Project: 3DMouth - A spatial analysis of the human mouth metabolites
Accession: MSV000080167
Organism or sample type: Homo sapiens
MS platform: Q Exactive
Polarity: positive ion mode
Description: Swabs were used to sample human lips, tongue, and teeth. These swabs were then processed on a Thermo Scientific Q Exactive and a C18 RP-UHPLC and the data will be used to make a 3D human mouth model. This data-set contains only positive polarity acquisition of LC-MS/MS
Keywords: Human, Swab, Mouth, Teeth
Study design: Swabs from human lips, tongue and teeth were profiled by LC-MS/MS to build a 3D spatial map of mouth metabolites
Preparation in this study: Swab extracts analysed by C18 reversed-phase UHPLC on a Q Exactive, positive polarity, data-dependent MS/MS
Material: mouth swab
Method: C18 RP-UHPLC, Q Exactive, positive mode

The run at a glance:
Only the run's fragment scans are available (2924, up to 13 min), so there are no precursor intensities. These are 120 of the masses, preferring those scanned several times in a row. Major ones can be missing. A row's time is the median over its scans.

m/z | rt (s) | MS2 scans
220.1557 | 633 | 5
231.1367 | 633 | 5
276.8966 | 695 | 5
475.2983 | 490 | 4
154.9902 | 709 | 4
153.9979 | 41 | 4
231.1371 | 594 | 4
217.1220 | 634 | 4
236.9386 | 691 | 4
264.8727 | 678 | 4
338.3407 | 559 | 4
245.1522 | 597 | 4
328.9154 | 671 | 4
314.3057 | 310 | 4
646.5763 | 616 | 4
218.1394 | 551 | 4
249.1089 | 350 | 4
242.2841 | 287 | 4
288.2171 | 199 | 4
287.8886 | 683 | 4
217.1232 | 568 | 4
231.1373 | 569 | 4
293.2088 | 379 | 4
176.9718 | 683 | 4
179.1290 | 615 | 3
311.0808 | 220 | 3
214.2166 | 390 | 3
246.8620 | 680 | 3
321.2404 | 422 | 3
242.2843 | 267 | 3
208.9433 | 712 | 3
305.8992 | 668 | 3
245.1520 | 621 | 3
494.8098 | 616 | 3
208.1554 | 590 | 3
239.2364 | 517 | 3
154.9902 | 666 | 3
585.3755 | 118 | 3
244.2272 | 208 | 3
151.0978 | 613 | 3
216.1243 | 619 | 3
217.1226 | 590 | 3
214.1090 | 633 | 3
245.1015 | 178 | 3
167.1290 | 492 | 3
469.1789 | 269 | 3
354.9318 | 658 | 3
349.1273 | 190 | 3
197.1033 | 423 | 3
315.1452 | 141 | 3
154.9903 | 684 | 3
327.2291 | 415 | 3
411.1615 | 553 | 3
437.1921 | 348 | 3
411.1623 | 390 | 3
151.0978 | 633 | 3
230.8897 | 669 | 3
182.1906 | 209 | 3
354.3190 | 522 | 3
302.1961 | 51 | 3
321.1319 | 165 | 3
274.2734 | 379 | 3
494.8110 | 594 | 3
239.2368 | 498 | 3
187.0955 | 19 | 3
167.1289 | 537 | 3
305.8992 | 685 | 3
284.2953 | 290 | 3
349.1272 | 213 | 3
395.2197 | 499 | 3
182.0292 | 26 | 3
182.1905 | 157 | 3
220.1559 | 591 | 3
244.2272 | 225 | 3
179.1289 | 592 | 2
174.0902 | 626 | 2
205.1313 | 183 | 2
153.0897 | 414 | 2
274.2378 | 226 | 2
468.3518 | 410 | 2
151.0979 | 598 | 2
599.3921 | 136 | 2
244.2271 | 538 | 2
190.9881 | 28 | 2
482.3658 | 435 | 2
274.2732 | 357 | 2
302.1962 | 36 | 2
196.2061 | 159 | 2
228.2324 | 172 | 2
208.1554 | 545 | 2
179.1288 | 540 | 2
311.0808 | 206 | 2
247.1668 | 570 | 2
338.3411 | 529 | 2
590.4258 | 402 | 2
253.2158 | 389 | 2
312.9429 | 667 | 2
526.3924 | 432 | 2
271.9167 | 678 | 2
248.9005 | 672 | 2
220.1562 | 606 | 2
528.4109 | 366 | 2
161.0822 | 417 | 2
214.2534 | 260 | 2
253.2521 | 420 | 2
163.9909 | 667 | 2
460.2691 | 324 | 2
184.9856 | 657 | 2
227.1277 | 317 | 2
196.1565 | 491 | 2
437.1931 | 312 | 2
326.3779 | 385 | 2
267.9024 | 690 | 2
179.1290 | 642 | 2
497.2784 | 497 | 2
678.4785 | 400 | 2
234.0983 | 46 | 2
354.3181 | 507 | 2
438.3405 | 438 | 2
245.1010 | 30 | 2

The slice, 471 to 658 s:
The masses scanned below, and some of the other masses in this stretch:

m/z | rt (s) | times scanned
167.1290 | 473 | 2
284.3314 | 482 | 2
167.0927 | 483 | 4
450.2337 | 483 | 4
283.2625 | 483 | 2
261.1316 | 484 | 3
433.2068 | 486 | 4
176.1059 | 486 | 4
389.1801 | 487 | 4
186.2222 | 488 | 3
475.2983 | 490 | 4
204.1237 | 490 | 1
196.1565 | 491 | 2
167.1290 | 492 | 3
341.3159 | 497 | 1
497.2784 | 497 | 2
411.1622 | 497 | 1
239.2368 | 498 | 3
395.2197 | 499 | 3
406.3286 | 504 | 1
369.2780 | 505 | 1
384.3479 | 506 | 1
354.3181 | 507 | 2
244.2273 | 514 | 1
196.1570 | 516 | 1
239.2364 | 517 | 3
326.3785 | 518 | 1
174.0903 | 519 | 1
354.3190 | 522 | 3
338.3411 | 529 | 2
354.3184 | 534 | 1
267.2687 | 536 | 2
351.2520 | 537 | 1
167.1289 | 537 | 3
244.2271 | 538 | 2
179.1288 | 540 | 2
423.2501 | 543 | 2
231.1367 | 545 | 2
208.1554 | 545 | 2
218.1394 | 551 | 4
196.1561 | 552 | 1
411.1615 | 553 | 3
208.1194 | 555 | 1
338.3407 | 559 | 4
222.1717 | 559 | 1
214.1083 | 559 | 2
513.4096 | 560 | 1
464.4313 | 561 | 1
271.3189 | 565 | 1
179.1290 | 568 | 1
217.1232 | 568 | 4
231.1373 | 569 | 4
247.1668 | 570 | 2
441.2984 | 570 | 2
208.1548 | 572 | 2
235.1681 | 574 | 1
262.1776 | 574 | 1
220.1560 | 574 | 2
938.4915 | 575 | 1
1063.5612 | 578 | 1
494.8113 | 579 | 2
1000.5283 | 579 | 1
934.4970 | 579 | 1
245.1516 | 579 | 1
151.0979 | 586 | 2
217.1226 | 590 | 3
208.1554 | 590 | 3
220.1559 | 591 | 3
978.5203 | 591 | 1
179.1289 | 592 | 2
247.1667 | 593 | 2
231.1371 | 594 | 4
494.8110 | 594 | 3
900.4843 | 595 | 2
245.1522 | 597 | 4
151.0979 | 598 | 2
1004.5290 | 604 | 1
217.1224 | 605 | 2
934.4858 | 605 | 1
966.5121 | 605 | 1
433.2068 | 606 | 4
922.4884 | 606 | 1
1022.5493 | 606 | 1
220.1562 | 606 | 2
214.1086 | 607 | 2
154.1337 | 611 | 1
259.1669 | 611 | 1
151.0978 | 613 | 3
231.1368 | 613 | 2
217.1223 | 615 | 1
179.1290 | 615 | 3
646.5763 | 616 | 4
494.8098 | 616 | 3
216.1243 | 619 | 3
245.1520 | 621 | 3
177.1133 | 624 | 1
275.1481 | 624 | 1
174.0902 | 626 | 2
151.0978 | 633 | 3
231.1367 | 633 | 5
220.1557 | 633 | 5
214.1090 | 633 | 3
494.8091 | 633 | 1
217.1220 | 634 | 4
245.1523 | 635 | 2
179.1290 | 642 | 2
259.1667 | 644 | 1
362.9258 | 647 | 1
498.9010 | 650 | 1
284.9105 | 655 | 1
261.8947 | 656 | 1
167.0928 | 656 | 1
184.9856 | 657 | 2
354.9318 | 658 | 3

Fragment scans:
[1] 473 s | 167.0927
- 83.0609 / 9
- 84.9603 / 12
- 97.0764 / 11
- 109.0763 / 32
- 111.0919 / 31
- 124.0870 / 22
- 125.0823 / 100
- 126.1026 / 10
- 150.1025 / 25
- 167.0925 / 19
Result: Likely formula C7H10N4O ([M+H]+, ion C7H11N4O+). Confidence 0.86. Likely class: Organonitrogen compounds.
Candidates for C7H10N4O [M+H]+, with the chance of each:
  CC(=O)Nc1nc(C)nc(C)n1 (in silico), p=9%
  CC(=O)Nc1nnc(C)c(C)n1 (in silico), p=5%
  N-(4-amino-2-methylpyrimidin-5-yl)acetamide, CC(=O)Nc1cnc(C)nc1N, p=4%
  none of these, p=82%
Peak formulas, by exact mass:
  m/z 83.0609 C4H7N2+ loss of C3H4N2O
  m/z 97.0764 C5H9N2+ loss of C2H2N2O
  m/z 109.0763 C6H9N2+ loss of CH2N2O
  m/z 111.0919 C6H11N2+ loss of CN2O
  m/z 124.0870 C6H10N3+ loss of HNCO
  m/z 125.0823 C5H9N4+ loss of C2H2O
  m/z 167.0925 precursor

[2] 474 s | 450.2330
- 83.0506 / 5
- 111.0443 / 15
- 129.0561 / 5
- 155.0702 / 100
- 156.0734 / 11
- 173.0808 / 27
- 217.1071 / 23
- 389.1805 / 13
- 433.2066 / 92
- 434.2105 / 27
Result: Likely 1,4,7,14,17,20-hexaoxacyclohexacosane-8,13,21,26-tetrone, O=C1CCCCC(=O)OCCOCCOC(=O)CCCCC(=O)OCCOCCO1 (C20H32O10, [M+NH4]+). Confidence 0.74. Likely class: Carboxylic acids and derivatives.
Candidates for C20H32O10 [M+NH4]+, with the chance of each:
  1,4,7,14,17,20-hexaoxacyclohexacosane-8,13,21,26-tetrone, O=C1CCCCC(=O)OCCOCCOC(=O)CCCCC(=O)OCCOCCO1, p=74%
  none of these, p=26%
Peak formulas, by exact mass:
  m/z 83.0506 C5H7O+
  m/z 111.0443 C6H7O2+
  m/z 129.0561 C6H9O3+
  m/z 155.0702 C8H11O3+
  m/z 173.0808 C8H13O4+
  m/z 217.1071 C10H17O5+
  m/z 389.1805 C18H29O9+ loss of C2H7NO
  m/z 433.2066 C20H33O10+ loss of NH3

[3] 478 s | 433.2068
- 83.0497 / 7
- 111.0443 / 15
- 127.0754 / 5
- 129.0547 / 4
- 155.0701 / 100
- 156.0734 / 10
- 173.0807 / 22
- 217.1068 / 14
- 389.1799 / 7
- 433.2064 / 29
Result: Tentatively 1,4,7,14,17,20-hexaoxacyclohexacosane-8,13,21,26-tetrone, O=C1CCCCC(=O)OCCOCCOC(=O)CCCCC(=O)OCCOCCO1 (C20H32O10, [M+H]+). Confidence 0.67.
Candidates for C20H32O10 [M+H]+, with the chance of each:
  1,4,7,14,17,20-hexaoxacyclohexacosane-8,13,21,26-tetrone, O=C1CCCCC(=O)OCCOCCOC(=O)CCCCC(=O)OCCOCCO1, p=67%
  none of these, p=33%
Peak formulas, by exact mass:
  m/z 83.0497 C5H7O+
  m/z 111.0443 C6H7O2+
  m/z 127.0754 C7H11O2+
  m/z 129.0547 C6H9O3+
  m/z 155.0701 C8H11O3+
  m/z 173.0807 C8H13O4+
  m/z 217.1068 C10H17O5+
  m/z 389.1799 C18H29O9+ loss of C2H4O
  m/z 433.2064 precursor

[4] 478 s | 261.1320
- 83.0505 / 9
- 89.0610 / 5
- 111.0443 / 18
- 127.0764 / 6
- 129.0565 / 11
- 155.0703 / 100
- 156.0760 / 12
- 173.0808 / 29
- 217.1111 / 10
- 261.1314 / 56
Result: Reads as magnesium adduct ion (MgC12H19N3O2+). Confidence 0.65.

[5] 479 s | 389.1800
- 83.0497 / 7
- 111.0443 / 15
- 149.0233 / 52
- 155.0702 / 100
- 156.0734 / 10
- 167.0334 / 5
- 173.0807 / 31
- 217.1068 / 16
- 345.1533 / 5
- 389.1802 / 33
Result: Tentatively 1,4,7,14,17-pentaoxacyclotricosane-8,13,18,23-tetrone, O=C1CCCCC(=O)OCCOC(=O)CCCCC(=O)OCCOCCO1 (C18H28O9, [M+H]+). Confidence 0.65.
Candidates for C18H28O9 [M+H]+, with the chance of each:
  1,4,7,14,17-pentaoxacyclotricosane-8,13,18,23-tetrone, O=C1CCCCC(=O)OCCOC(=O)CCCCC(=O)OCCOCCO1, p=65%
  none of these, p=35%
Peak formulas, by exact mass:
  m/z 83.0497 C5H7O+
  m/z 111.0443 C6H7O2+
  m/z 149.0233 C8H5O3+
  m/z 155.0702 C8H11O3+
  m/z 167.0334 C8H7O4+
  m/z 173.0807 C8H13O4+
  m/z 217.1068 C10H17O5+
  m/z 389.1802 precursor

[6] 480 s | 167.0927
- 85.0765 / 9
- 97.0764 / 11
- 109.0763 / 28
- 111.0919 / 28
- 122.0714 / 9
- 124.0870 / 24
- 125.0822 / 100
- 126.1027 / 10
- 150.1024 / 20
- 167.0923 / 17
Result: Likely formula C7H10N4O ([M+H]+, ion C7H11N4O+). Confidence 0.86.
Candidates for C7H10N4O [M+H]+, with the chance of each:
  CC(=O)Nc1nc(C)nc(C)n1 (in silico), p=9%
  CC(=O)Nc1nnc(C)c(C)n1 (in silico), p=5%
  N-(4-amino-2-methylpyrimidin-5-yl)acetamide, CC(=O)Nc1cnc(C)nc1N, p=4%
  none of these, p=82%
Peak formulas, by exact mass:
  m/z 85.0765 C4H9N2+ loss of C3H2N2O
  m/z 97.0764 C5H9N2+ loss of C2H2N2O
  m/z 109.0763 C6H9N2+ loss of CH2N2O
  m/z 111.0919 C6H11N2+ loss of CN2O
  m/z 122.0714 C6H8N3+ loss of CH3NO
  m/z 124.0870 C6H10N3+ loss of HNCO
  m/z 125.0822 C5H9N4+ loss of C2H2O
  m/z 167.0923 precursor

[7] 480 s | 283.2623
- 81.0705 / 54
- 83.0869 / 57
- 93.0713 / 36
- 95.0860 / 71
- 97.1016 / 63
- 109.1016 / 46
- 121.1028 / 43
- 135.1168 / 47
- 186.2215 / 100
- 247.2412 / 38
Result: Ion formula probably C18H35O2+. A better scan would help confirm this. Confidence 0.66.
Peak formulas, by exact mass:
  m/z 81.0705 C6H9+
  m/z 83.0869 C6H11+
  m/z 93.0713 C7H9+
  m/z 95.0860 C7H11+
  m/z 97.1016 C7H13+
  m/z 109.1016 C8H13+
  m/z 121.1028 C9H13+
  m/z 135.1168 C10H15+

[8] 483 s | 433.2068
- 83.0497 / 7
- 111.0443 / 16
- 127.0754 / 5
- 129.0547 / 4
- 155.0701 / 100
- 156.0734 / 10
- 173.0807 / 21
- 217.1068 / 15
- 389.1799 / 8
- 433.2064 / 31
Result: Tentatively 1,4,7,14,17,20-hexaoxacyclohexacosane-8,13,21,26-tetrone, O=C1CCCCC(=O)OCCOCCOC(=O)CCCCC(=O)OCCOCCO1 (C20H32O10, [M+H]+). Confidence 0.67.
Candidates for C20H32O10 [M+H]+, with the chance of each:
  1,4,7,14,17,20-hexaoxacyclohexacosane-8,13,21,26-tetrone, O=C1CCCCC(=O)OCCOCCOC(=O)CCCCC(=O)OCCOCCO1, p=67%
  none of these, p=33%
Peak formulas, by exact mass:
  m/z 83.0497 C5H7O+
  m/z 111.0443 C6H7O2+
  m/z 127.0754 C7H11O2+
  m/z 129.0547 C6H9O3+
  m/z 155.0701 C8H11O3+
  m/z 173.0807 C8H13O4+
  m/z 217.1068 C10H17O5+
  m/z 389.1799 C18H29O9+ loss of C2H4O
  m/z 433.2064 precursor

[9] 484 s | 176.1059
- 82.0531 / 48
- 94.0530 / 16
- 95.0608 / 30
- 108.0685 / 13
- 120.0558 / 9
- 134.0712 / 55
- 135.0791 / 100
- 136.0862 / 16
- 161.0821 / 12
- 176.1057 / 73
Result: No confident formula. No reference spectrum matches.

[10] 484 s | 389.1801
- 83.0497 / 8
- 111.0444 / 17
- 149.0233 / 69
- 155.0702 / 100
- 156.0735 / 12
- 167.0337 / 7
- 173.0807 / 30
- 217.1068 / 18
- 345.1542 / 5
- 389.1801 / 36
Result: Tentatively 1,4,7,14,17-pentaoxacyclotricosane-8,13,18,23-tetrone, O=C1CCCCC(=O)OCCOC(=O)CCCCC(=O)OCCOCCO1 (C18H28O9, [M+H]+). Confidence 0.65.
Candidates for C18H28O9 [M+H]+, with the chance of each:
  1,4,7,14,17-pentaoxacyclotricosane-8,13,18,23-tetrone, O=C1CCCCC(=O)OCCOC(=O)CCCCC(=O)OCCOCCO1, p=65%
  none of these, p=35%
Peak formulas, by exact mass:
  m/z 83.0497 C5H7O+
  m/z 111.0444 C6H7O2+
  m/z 149.0233 C8H5O3+
  m/z 155.0702 C8H11O3+
  m/z 167.0337 C8H7O4+
  m/z 173.0807 C8H13O4+
  m/z 217.1068 C10H17O5+
  m/z 345.1542 C16H25O8+ loss of C2H4O
  m/z 389.1801 precursor

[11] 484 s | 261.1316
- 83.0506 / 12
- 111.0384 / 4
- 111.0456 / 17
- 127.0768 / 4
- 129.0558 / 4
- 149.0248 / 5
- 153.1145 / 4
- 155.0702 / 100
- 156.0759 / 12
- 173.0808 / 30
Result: Reads as magnesium adduct ion (MgC12H19N3O2+). Confidence 0.65.

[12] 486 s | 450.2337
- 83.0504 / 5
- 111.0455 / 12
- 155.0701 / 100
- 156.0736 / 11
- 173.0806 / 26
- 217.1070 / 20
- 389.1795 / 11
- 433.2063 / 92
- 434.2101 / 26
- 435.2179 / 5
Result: Likely 1,4,7,14,17,20-hexaoxacyclohexacosane-8,13,21,26-tetrone, O=C1CCCCC(=O)OCCOCCOC(=O)CCCCC(=O)OCCOCCO1 (C20H32O10, [M+NH4]+). Confidence 0.74. Likely class: Carboxylic acids and derivatives.
Candidates for C20H32O10 [M+NH4]+, with the chance of each:
  1,4,7,14,17,20-hexaoxacyclohexacosane-8,13,21,26-tetrone, O=C1CCCCC(=O)OCCOCCOC(=O)CCCCC(=O)OCCOCCO1, p=74%
  none of these, p=26%
Peak formulas, by exact mass:
  m/z 83.0504 C5H7O+
  m/z 111.0455 C6H7O2+
  m/z 155.0701 C8H11O3+
  m/z 173.0806 C8H13O4+
  m/z 217.1070 C10H17O5+
  m/z 433.2063 C20H33O10+ loss of NH3

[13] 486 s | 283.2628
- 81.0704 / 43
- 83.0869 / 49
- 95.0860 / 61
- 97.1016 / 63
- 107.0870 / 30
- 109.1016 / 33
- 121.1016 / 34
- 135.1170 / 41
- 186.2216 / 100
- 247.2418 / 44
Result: The ion is C18H35O2+. A better scan would help confirm this. Confidence 0.93.
Peak formulas, by exact mass:
  m/z 81.0704 C6H9+
  m/z 83.0869 C6H11+
  m/z 95.0860 C7H11+
  m/z 97.1016 C7H13+
  m/z 107.0870 C8H11+
  m/z 109.1016 C8H13+
  m/z 121.1016 C9H13+
  m/z 135.1170 C10H15+
  m/z 247.2418 C18H31+ loss of 2 H2O

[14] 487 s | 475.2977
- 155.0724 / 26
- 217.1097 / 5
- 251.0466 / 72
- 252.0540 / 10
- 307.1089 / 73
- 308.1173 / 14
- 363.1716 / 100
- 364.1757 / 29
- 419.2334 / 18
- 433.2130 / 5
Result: Likely formula C28H43O4P ([M+H]+, ion C28H44O4P+). Confidence 0.89.
Peak formulas, by exact mass:
  m/z 251.0466 C12H12O4P+
  m/z 252.0540 C12H13O4P+•
  m/z 307.1089 C16H20O4P+
  m/z 308.1173 C16H21O4P+•
  m/z 363.1716 C20H28O4P+

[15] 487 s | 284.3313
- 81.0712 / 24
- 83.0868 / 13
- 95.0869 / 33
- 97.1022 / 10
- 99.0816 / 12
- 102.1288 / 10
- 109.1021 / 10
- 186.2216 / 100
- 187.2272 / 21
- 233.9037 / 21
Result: Formula candidates: C19H42N+, score 0.52. Assuming C19H42N+: peaks explained: 186.2216 C12H28N+, 102.1288 C6H16N+, 97.1022 C7H13+, 83.0868 C6H11+. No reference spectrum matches.

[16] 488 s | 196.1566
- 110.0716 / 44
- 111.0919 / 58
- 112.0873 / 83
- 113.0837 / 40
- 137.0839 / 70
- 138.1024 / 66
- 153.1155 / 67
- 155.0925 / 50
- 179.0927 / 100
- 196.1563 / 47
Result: Ion formula probably C9H18N5+. Confidence 0.88.
Peak formulas, by exact mass:
  m/z 110.0716 C5H8N3+ loss of C4H10N2
  m/z 111.0919 C6H11N2+ loss of C3H7N3
  m/z 112.0873 C5H10N3+ loss of C4H8N2
  m/z 113.0837 C4H9N4+ loss of C5H9N
  m/z 137.0839 C6H9N4+ loss of C3H9N
  m/z 138.1024 C7H12N3+ loss of C2H6N2
  m/z 153.1155 C7H13N4+ loss of C2H5N
  m/z 196.1563 precursor

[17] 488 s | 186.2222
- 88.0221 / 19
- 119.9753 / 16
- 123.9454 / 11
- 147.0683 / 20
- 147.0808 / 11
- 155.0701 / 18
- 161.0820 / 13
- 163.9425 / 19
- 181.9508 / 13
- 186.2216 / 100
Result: Ion formula probably C12H28N+. May be an in-source fragment. Some main peaks are unassigned, so the spectrum may be mixed.

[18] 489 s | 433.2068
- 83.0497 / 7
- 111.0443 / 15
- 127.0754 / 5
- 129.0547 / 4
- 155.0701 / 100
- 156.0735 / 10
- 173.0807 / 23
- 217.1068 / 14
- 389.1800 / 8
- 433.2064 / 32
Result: Tentatively 1,4,7,14,17,20-hexaoxacyclohexacosane-8,13,21,26-tetrone, O=C1CCCCC(=O)OCCOCCOC(=O)CCCCC(=O)OCCOCCO1 (C20H32O10, [M+H]+). Confidence 0.67.
Candidates for C20H32O10 [M+H]+, with the chance of each:
  1,4,7,14,17,20-hexaoxacyclohexacosane-8,13,21,26-tetrone, O=C1CCCCC(=O)OCCOCCOC(=O)CCCCC(=O)OCCOCCO1, p=67%
  none of these, p=33%
Peak formulas, by exact mass:
  m/z 83.0497 C5H7O+
  m/z 111.0443 C6H7O2+
  m/z 127.0754 C7H11O2+
  m/z 129.0547 C6H9O3+
  m/z 155.0701 C8H11O3+
  m/z 173.0807 C8H13O4+
  m/z 217.1068 C10H17O5+
  m/z 389.1800 C18H29O9+ loss of C2H4O
  m/z 433.2064 precursor

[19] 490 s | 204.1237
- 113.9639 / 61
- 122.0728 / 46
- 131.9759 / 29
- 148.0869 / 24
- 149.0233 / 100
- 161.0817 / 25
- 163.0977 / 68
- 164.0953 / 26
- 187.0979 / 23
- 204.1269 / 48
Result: Ion formula probably C10H14N5+. This ion alone may not settle the call. Confidence 0.68.
Peak formulas, by exact mass:
  m/z 122.0728 C6H8N3+ loss of C4H6N2
  m/z 148.0869 C8H10N3+ loss of C2H4N2
  m/z 163.0977 C8H11N4+ loss of C2H3N
  m/z 187.0979 C10H11N4+ loss of NH3
  m/z 204.1269 precursor

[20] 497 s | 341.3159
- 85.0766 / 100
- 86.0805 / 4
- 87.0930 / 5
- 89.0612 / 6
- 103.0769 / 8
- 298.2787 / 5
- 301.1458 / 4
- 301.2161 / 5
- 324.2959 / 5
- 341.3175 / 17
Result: Ion formula probably C20H41N2O2+. Confidence 0.59.
Peak formulas, by exact mass:
  m/z 85.0766 C4H9N2+
  m/z 87.0930 C4H11N2+
  m/z 103.0769 C5H11O2+
  m/z 341.3175 precursor

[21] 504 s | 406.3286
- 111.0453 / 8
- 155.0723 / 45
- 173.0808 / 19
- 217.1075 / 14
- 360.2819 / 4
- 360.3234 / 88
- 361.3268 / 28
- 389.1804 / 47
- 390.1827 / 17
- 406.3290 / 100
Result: Likely formula C23H45NO3 ([M+Na]+, ion C23H45NNaO3+). This ion alone may not settle the call. Confidence 0.92.
Peak formulas, by exact mass:
  m/z 111.0453 C6H7O2+
  m/z 155.0723 C8H11O3+
  m/z 360.3234 C22H43NNaO+ loss of CH2O2
  m/z 406.3290 precursor

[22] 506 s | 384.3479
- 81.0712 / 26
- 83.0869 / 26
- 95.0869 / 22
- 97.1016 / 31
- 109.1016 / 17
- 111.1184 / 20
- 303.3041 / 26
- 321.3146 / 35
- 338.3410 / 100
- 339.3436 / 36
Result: Elutes with scan 21, and together they fit one molecule, C23H45NO3, as [M+Na]+ there and [M+H]+ here. The ion is then C23H46NO3+.
Peak formulas, by exact mass:
  m/z 81.0712 C6H9+
  m/z 83.0869 C6H11+
  m/z 95.0869 C7H11+
  m/z 97.1016 C7H13+
  m/z 109.1016 C8H13+
  m/z 111.1184 C8H15+
  m/z 303.3041 C22H39+
  m/z 321.3146 C22H41O+ loss of CH5NO2
  m/z 338.3410 C22H44NO+ loss of CH2O2

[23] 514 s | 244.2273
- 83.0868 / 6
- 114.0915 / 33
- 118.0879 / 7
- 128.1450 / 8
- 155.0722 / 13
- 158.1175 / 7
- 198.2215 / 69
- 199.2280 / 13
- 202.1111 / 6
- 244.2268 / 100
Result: Losses from the precursor: CH2O2 to 198.2215. Formula candidates: C14H30NO2+, score 0.84. The first would be C14H29NO2 as [M+H]+. Assuming C14H30NO2+: fragments: 198.2215 C13H28N+, 158.1175 C8H16NO2+, 128.1450 C8H18N+, 118.0879 C5H12NO2+, 114.0915 C6H12NO+, 83.0868 C6H11+. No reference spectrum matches.

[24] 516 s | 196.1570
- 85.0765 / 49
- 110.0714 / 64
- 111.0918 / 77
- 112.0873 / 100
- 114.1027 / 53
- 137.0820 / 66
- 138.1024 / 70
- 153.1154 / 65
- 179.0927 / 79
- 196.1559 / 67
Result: Ion formula probably C9H18N5+. Confidence 0.88.
Peak formulas, by exact mass:
  m/z 85.0765 C4H9N2+
  m/z 110.0714 C5H8N3+ loss of C4H10N2
  m/z 111.0918 C6H11N2+ loss of C3H7N3
  m/z 112.0873 C5H10N3+ loss of C4H8N2
  m/z 114.1027 C5H12N3+ loss of C4H6N2
  m/z 137.0820 C6H9N4+ loss of C3H9N
  m/z 138.1024 C7H12N3+ loss of C2H6N2
  m/z 153.1154 C7H13N4+ loss of C2H5N
  m/z 196.1559 precursor

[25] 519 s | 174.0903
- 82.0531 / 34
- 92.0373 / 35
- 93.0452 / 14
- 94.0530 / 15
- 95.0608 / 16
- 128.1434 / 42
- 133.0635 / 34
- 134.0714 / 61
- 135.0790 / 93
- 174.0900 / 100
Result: No confident formula. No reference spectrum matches.

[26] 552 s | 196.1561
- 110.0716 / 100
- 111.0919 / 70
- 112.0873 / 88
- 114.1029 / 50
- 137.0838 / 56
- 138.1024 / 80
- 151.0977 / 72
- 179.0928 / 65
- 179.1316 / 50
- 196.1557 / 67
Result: Ion formula probably C9H18N5+. Confidence 0.88.
Peak formulas, by exact mass:
  m/z 110.0716 C5H8N3+ loss of C4H10N2
  m/z 111.0919 C6H11N2+ loss of C3H7N3
  m/z 112.0873 C5H10N3+ loss of C4H8N2
  m/z 114.1029 C5H12N3+ loss of C4H6N2
  m/z 137.0838 C6H9N4+ loss of C3H9N
  m/z 138.1024 C7H12N3+ loss of C2H6N2
  m/z 151.0977 C7H11N4+ loss of C2H7N
  m/z 196.1557 precursor

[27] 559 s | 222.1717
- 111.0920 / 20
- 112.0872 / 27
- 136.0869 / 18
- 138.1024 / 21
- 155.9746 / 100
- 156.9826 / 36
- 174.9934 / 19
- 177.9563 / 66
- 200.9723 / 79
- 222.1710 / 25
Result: Ion formula probably C11H20N5+. The call may need more than this one scan. Some main peaks are unassigned, so the spectrum may be mixed.

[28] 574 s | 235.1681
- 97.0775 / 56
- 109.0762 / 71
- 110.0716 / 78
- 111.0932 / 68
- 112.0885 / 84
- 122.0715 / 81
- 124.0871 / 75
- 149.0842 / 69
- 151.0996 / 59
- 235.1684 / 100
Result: The ion is C11H19N6+. This ion alone may not settle the call. Confidence 0.95.
Peak formulas, by exact mass:
  m/z 97.0775 C5H9N2+
  m/z 109.0762 C6H9N2+
  m/z 110.0716 C5H8N3+
  m/z 111.0932 C6H11N2+
  m/z 112.0885 C5H10N3+
  m/z 122.0715 C6H8N3+
  m/z 124.0871 C6H10N3+
  m/z 149.0842 C7H9N4+ loss of C4H10N2
  m/z 151.0996 C7H11N4+ loss of C4H8N2
  m/z 235.1684 precursor

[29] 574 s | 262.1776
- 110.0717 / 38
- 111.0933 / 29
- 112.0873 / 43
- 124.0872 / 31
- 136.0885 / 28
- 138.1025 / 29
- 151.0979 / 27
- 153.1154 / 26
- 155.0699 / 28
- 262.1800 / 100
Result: Level 4: C12H20N7+.
Peak formulas, by exact mass:
  m/z 110.0717 C5H8N3+
  m/z 111.0933 C6H11N2+
  m/z 112.0873 C5H10N3+
  m/z 124.0872 C6H10N3+
  m/z 136.0885 C7H10N3+
  m/z 138.1025 C7H12N3+
  m/z 151.0979 C7H11N4+
  m/z 153.1154 C7H13N4+
  m/z 262.1800 precursor

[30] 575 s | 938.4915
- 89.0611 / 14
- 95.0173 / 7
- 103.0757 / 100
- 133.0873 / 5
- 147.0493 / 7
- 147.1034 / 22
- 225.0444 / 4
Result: Fragments with one fitting formula: 133.0873 C6H13O3+, 89.0611 C4H9O2+. No confident formula. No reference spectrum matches.

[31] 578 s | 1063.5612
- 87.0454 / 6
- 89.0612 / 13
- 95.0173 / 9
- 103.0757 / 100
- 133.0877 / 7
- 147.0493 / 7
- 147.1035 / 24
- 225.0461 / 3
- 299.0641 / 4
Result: Fragments with one fitting formula: 89.0612 C4H9O2+, 87.0454 C4H7O2+. No confident formula. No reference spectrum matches.

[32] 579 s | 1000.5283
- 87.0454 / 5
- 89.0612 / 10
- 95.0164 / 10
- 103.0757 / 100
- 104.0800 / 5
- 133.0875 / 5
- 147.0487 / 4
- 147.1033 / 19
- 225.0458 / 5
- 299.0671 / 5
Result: Fragments with one fitting formula: 89.0612 C4H9O2+, 87.0454 C4H7O2+. No confident formula. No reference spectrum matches.

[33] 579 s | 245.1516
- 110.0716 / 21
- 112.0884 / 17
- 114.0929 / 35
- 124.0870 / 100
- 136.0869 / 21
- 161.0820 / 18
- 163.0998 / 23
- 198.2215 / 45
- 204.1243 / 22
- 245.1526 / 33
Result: The ion is C12H17N6+. This ion alone may not settle the call. Confidence 0.98.
Peak formulas, by exact mass:
  m/z 110.0716 C5H8N3+
  m/z 112.0884 C5H10N3+
  m/z 124.0870 C6H10N3+
  m/z 136.0869 C7H10N3+
  m/z 161.0820 C8H9N4+ loss of C4H8N2
  m/z 163.0998 C8H11N4+ loss of C4H6N2
  m/z 204.1243 C10H14N5+ loss of C2H3N
  m/z 245.1526 precursor

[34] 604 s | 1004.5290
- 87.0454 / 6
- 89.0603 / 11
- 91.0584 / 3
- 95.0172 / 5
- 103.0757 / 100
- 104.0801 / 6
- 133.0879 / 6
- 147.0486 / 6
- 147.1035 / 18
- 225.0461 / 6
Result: Fragments with one fitting formula: 89.0603 C4H9O2+, 87.0454 C4H7O2+. No confident formula. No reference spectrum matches.

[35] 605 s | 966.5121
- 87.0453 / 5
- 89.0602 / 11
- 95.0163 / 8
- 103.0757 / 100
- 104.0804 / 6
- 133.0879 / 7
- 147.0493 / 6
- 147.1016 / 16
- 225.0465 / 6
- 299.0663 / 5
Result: Fragments with one fitting formula: 89.0602 C4H9O2+, 87.0453 C4H7O2+. No confident formula. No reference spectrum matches.

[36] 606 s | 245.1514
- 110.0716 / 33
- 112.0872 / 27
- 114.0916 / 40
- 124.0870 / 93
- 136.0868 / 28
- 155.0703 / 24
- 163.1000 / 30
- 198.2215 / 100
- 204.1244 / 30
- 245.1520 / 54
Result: The ion is C12H17N6+. This ion alone may not settle the call. Confidence 0.98.
Peak formulas, by exact mass:
  m/z 110.0716 C5H8N3+
  m/z 112.0872 C5H10N3+
  m/z 124.0870 C6H10N3+
  m/z 136.0868 C7H10N3+
  m/z 163.1000 C8H11N4+ loss of C4H6N2
  m/z 204.1244 C10H14N5+ loss of C2H3N
  m/z 245.1520 precursor

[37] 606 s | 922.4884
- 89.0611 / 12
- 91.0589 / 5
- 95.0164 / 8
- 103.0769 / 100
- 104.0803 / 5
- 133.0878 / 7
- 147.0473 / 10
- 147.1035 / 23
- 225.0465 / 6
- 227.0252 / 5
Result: Fragments with one fitting formula: 103.0769 C5H11O2+, 89.0611 C4H9O2+. No confident formula. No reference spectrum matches.

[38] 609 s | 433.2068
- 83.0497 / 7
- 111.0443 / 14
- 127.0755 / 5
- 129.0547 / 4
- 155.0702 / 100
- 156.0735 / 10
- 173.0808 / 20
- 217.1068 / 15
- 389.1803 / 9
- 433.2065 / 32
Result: Tentatively 1,4,7,14,17,20-hexaoxacyclohexacosane-8,13,21,26-tetrone, O=C1CCCCC(=O)OCCOCCOC(=O)CCCCC(=O)OCCOCCO1 (C20H32O10, [M+H]+). Confidence 0.67.
Candidates for C20H32O10 [M+H]+, with the chance of each:
  1,4,7,14,17,20-hexaoxacyclohexacosane-8,13,21,26-tetrone, O=C1CCCCC(=O)OCCOCCOC(=O)CCCCC(=O)OCCOCCO1, p=67%
  none of these, p=33%
Peak formulas, by exact mass:
  m/z 83.0497 C5H7O+
  m/z 111.0443 C6H7O2+
  m/z 127.0755 C7H11O2+
  m/z 129.0547 C6H9O3+
  m/z 155.0702 C8H11O3+
  m/z 173.0808 C8H13O4+
  m/z 217.1068 C10H17O5+
  m/z 389.1803 C18H29O9+ loss of C2H4O
  m/z 433.2065 precursor

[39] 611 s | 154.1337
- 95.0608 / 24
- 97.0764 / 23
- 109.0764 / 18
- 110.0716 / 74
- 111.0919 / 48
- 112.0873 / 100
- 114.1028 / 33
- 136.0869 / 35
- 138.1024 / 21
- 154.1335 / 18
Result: Likely formula C8H15N3 ([M+H]+, ion C8H16N3+). Confidence 0.81.
Peak formulas, by exact mass:
  m/z 95.0608 C5H7N2+ loss of C3H9N
  m/z 97.0764 C5H9N2+ loss of C3H7N
  m/z 109.0764 C6H9N2+ loss of C2H7N
  m/z 110.0716 C5H8N3+ loss of C3H8
  m/z 111.0919 C6H11N2+ loss of C2H5N
  m/z 112.0873 C5H10N3+ loss of C3H6
  m/z 114.1028 C5H12N3+ loss of C3H4
  m/z 138.1024 C7H12N3+ loss of CH4
  m/z 154.1335 precursor

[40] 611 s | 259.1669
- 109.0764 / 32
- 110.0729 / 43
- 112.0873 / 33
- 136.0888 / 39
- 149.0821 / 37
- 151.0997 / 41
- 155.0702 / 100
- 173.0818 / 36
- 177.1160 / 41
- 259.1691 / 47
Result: Ion formula probably C12H23N2O4+. This ion alone may not settle the call. Confidence 0.72.
Peak formulas, by exact mass:
  m/z 109.0764 C6H9N2+
  m/z 136.0888 C9H12O+•
  m/z 149.0821 C6H13O4+
  m/z 151.0997 C9H13NO+•
  m/z 155.0702 C8H11O3+
  m/z 173.0818 C8H13O4+ loss of C4H10N2
  m/z 177.1160 C11H15NO+•
  m/z 259.1691 precursor

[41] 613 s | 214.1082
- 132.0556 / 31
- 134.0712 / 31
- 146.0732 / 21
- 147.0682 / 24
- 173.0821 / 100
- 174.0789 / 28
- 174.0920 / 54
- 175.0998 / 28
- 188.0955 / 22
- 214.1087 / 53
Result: The ion is C11H12N5+. Confidence 0.96.
Peak formulas, by exact mass:
  m/z 132.0556 C7H6N3+ loss of C4H6N2
  m/z 134.0712 C7H8N3+ loss of C4H4N2
  m/z 146.0732 C8H8N3+ loss of C3H4N2
  m/z 147.0682 C7H7N4+ loss of C4H5N
  m/z 173.0821 C9H9N4+ loss of C2H3N
  m/z 174.0789 C8H8N5+ loss of C3H4
  m/z 174.0920 C9H10N4+•
  m/z 175.0998 C9H11N4+ loss of C2HN
  m/z 188.0955 C9H10N5+ loss of C2H2
  m/z 214.1087 precursor

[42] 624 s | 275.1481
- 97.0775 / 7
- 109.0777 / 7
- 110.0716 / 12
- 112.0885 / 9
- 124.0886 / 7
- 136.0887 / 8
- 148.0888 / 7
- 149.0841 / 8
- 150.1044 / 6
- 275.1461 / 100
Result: Fragments with one fitting formula: 109.0777 C6H9N2+, 97.0775 C5H9N2+. No confident formula. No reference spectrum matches.

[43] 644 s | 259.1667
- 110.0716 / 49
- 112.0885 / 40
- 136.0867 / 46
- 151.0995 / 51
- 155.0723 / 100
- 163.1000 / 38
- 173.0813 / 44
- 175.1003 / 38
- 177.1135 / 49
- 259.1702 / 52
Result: No confident formula. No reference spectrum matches.

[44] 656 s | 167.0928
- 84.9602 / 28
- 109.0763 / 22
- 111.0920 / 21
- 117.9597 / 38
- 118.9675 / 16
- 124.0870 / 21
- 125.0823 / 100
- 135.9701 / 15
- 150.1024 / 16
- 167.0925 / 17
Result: Ion formula probably C7H11N4O+. Confidence 0.65.
Peak formulas, by exact mass:
  m/z 109.0763 C6H9N2+ loss of CH2N2O
  m/z 111.0920 C6H11N2+ loss of CN2O
  m/z 124.0870 C6H10N3+ loss of HNCO
  m/z 125.0823 C5H9N4+ loss of C2H2O
  m/z 167.0925 precursor

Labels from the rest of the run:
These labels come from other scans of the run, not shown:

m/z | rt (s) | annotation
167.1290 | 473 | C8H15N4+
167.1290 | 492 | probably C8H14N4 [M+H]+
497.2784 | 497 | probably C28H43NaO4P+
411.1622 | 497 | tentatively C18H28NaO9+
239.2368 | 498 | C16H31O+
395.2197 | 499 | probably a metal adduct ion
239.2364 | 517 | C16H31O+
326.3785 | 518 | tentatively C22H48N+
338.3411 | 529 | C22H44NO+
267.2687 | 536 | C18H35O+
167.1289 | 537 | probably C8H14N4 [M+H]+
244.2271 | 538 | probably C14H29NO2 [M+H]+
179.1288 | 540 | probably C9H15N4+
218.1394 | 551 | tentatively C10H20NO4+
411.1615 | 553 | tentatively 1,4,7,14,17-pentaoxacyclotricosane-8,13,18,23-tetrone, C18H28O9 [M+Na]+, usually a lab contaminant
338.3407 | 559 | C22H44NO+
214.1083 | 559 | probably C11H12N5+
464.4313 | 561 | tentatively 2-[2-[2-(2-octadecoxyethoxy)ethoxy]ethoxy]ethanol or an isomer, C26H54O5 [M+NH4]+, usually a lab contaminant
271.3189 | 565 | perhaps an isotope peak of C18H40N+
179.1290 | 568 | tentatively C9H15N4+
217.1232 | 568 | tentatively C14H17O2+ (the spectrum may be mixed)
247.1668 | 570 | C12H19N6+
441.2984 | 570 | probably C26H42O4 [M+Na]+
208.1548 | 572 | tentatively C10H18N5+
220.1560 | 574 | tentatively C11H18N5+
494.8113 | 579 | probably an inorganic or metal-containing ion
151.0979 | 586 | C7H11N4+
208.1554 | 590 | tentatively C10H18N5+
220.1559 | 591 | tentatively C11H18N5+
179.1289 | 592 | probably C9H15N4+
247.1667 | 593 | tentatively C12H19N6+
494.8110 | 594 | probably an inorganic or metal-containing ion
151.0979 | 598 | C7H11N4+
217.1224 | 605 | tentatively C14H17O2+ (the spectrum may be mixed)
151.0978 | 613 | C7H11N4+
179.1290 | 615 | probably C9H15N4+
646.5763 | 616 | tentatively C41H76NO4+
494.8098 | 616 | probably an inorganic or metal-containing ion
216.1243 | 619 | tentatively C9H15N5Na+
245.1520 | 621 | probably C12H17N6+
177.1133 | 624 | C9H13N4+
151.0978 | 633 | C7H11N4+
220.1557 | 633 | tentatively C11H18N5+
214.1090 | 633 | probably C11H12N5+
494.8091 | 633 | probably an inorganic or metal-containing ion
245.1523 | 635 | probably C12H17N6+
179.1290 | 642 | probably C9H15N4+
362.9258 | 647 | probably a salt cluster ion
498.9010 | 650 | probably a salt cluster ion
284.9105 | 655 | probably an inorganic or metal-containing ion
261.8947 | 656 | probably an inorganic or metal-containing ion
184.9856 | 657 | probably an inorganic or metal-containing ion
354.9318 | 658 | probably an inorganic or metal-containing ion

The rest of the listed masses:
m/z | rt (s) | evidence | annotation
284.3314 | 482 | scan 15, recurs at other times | unassigned (perhaps background, or a peak's tail)
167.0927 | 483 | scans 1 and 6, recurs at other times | probably C7H10N4O [M+H]+ (perhaps background, or a peak's tail)
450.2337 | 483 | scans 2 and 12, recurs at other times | likely 1,4,7,14,17,20-hexaoxacyclohexacosane-8,13,21,26-tetrone, C20H32O10 [M+NH4]+, usually a lab contaminant (perhaps background, or a peak's tail)
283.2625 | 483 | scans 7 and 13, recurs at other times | tentatively C18H35O2+ (perhaps background, or a peak's tail)
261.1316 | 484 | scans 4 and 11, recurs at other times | probably a magnesium adduct ion (perhaps background, or a peak's tail)
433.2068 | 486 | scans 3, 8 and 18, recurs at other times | tentatively 1,4,7,14,17,20-hexaoxacyclohexacosane-8,13,21,26-tetrone, C20H32O10 [M+H]+, usually a lab contaminant (perhaps background, or a peak's tail)
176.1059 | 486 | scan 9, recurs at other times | unassigned (perhaps background, or a peak's tail)
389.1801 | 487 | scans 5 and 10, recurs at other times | tentatively 1,4,7,14,17-pentaoxacyclotricosane-8,13,18,23-tetrone, C18H28O9 [M+H]+, usually a lab contaminant (perhaps background, or a peak's tail)
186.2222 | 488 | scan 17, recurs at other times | tentatively C12H28N+ (the spectrum may be mixed) (perhaps background, or a peak's tail)
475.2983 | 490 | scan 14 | probably C28H43O4P [M+H]+
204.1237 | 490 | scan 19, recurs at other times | tentatively C10H14N5+ (perhaps background, or a peak's tail)
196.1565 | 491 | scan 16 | tentatively C9H18N5+
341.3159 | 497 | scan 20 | tentatively C20H41N2O2+
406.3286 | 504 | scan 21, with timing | probably [M+Na]+ of the molecule that gives 384.3479 (C23H45NO3)
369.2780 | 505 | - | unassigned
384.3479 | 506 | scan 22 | probably C23H45NO3 [M+H]+
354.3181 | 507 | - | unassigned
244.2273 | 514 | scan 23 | unassigned
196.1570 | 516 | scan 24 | tentatively C9H18N5+
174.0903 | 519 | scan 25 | unassigned
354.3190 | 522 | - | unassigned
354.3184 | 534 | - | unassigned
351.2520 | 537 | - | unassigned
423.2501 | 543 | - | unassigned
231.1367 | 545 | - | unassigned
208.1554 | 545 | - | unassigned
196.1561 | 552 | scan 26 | tentatively C9H18N5+
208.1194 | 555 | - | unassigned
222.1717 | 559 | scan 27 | tentatively C11H20N5+ (the spectrum may be mixed)
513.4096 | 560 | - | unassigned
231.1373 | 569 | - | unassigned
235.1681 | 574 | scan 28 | probably C11H19N6+
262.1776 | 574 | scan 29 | C12H20N7+
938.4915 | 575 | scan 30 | unassigned
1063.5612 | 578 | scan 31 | unassigned
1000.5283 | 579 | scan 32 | unassigned
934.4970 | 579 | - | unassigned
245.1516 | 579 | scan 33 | probably C12H17N6+
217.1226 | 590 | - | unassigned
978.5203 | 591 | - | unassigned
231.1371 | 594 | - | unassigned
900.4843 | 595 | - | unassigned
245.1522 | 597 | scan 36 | probably C12H17N6+
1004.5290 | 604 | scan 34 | unassigned
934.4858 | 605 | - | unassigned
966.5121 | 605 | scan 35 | unassigned
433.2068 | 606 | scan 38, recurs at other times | tentatively 1,4,7,14,17,20-hexaoxacyclohexacosane-8,13,21,26-tetrone, C20H32O10 [M+H]+, usually a lab contaminant (perhaps background, or a peak's tail)
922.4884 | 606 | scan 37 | unassigned
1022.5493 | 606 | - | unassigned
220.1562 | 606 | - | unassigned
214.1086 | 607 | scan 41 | C11H12N5+
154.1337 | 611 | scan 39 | probably C8H15N3 [M+H]+
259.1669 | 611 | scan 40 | tentatively C12H23N2O4+
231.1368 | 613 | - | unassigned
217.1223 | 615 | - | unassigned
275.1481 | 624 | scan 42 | unassigned
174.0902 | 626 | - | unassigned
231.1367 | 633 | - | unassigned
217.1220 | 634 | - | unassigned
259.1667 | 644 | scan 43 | unassigned
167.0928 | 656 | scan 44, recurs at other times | tentatively C7H11N4O+ (perhaps background, or a peak's tail)

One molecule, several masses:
- At 506 s, 2 masses probably come from one molecule, C23H45NO3: 384.3479 [M+H]+ and 406.3286 [M+Na]+.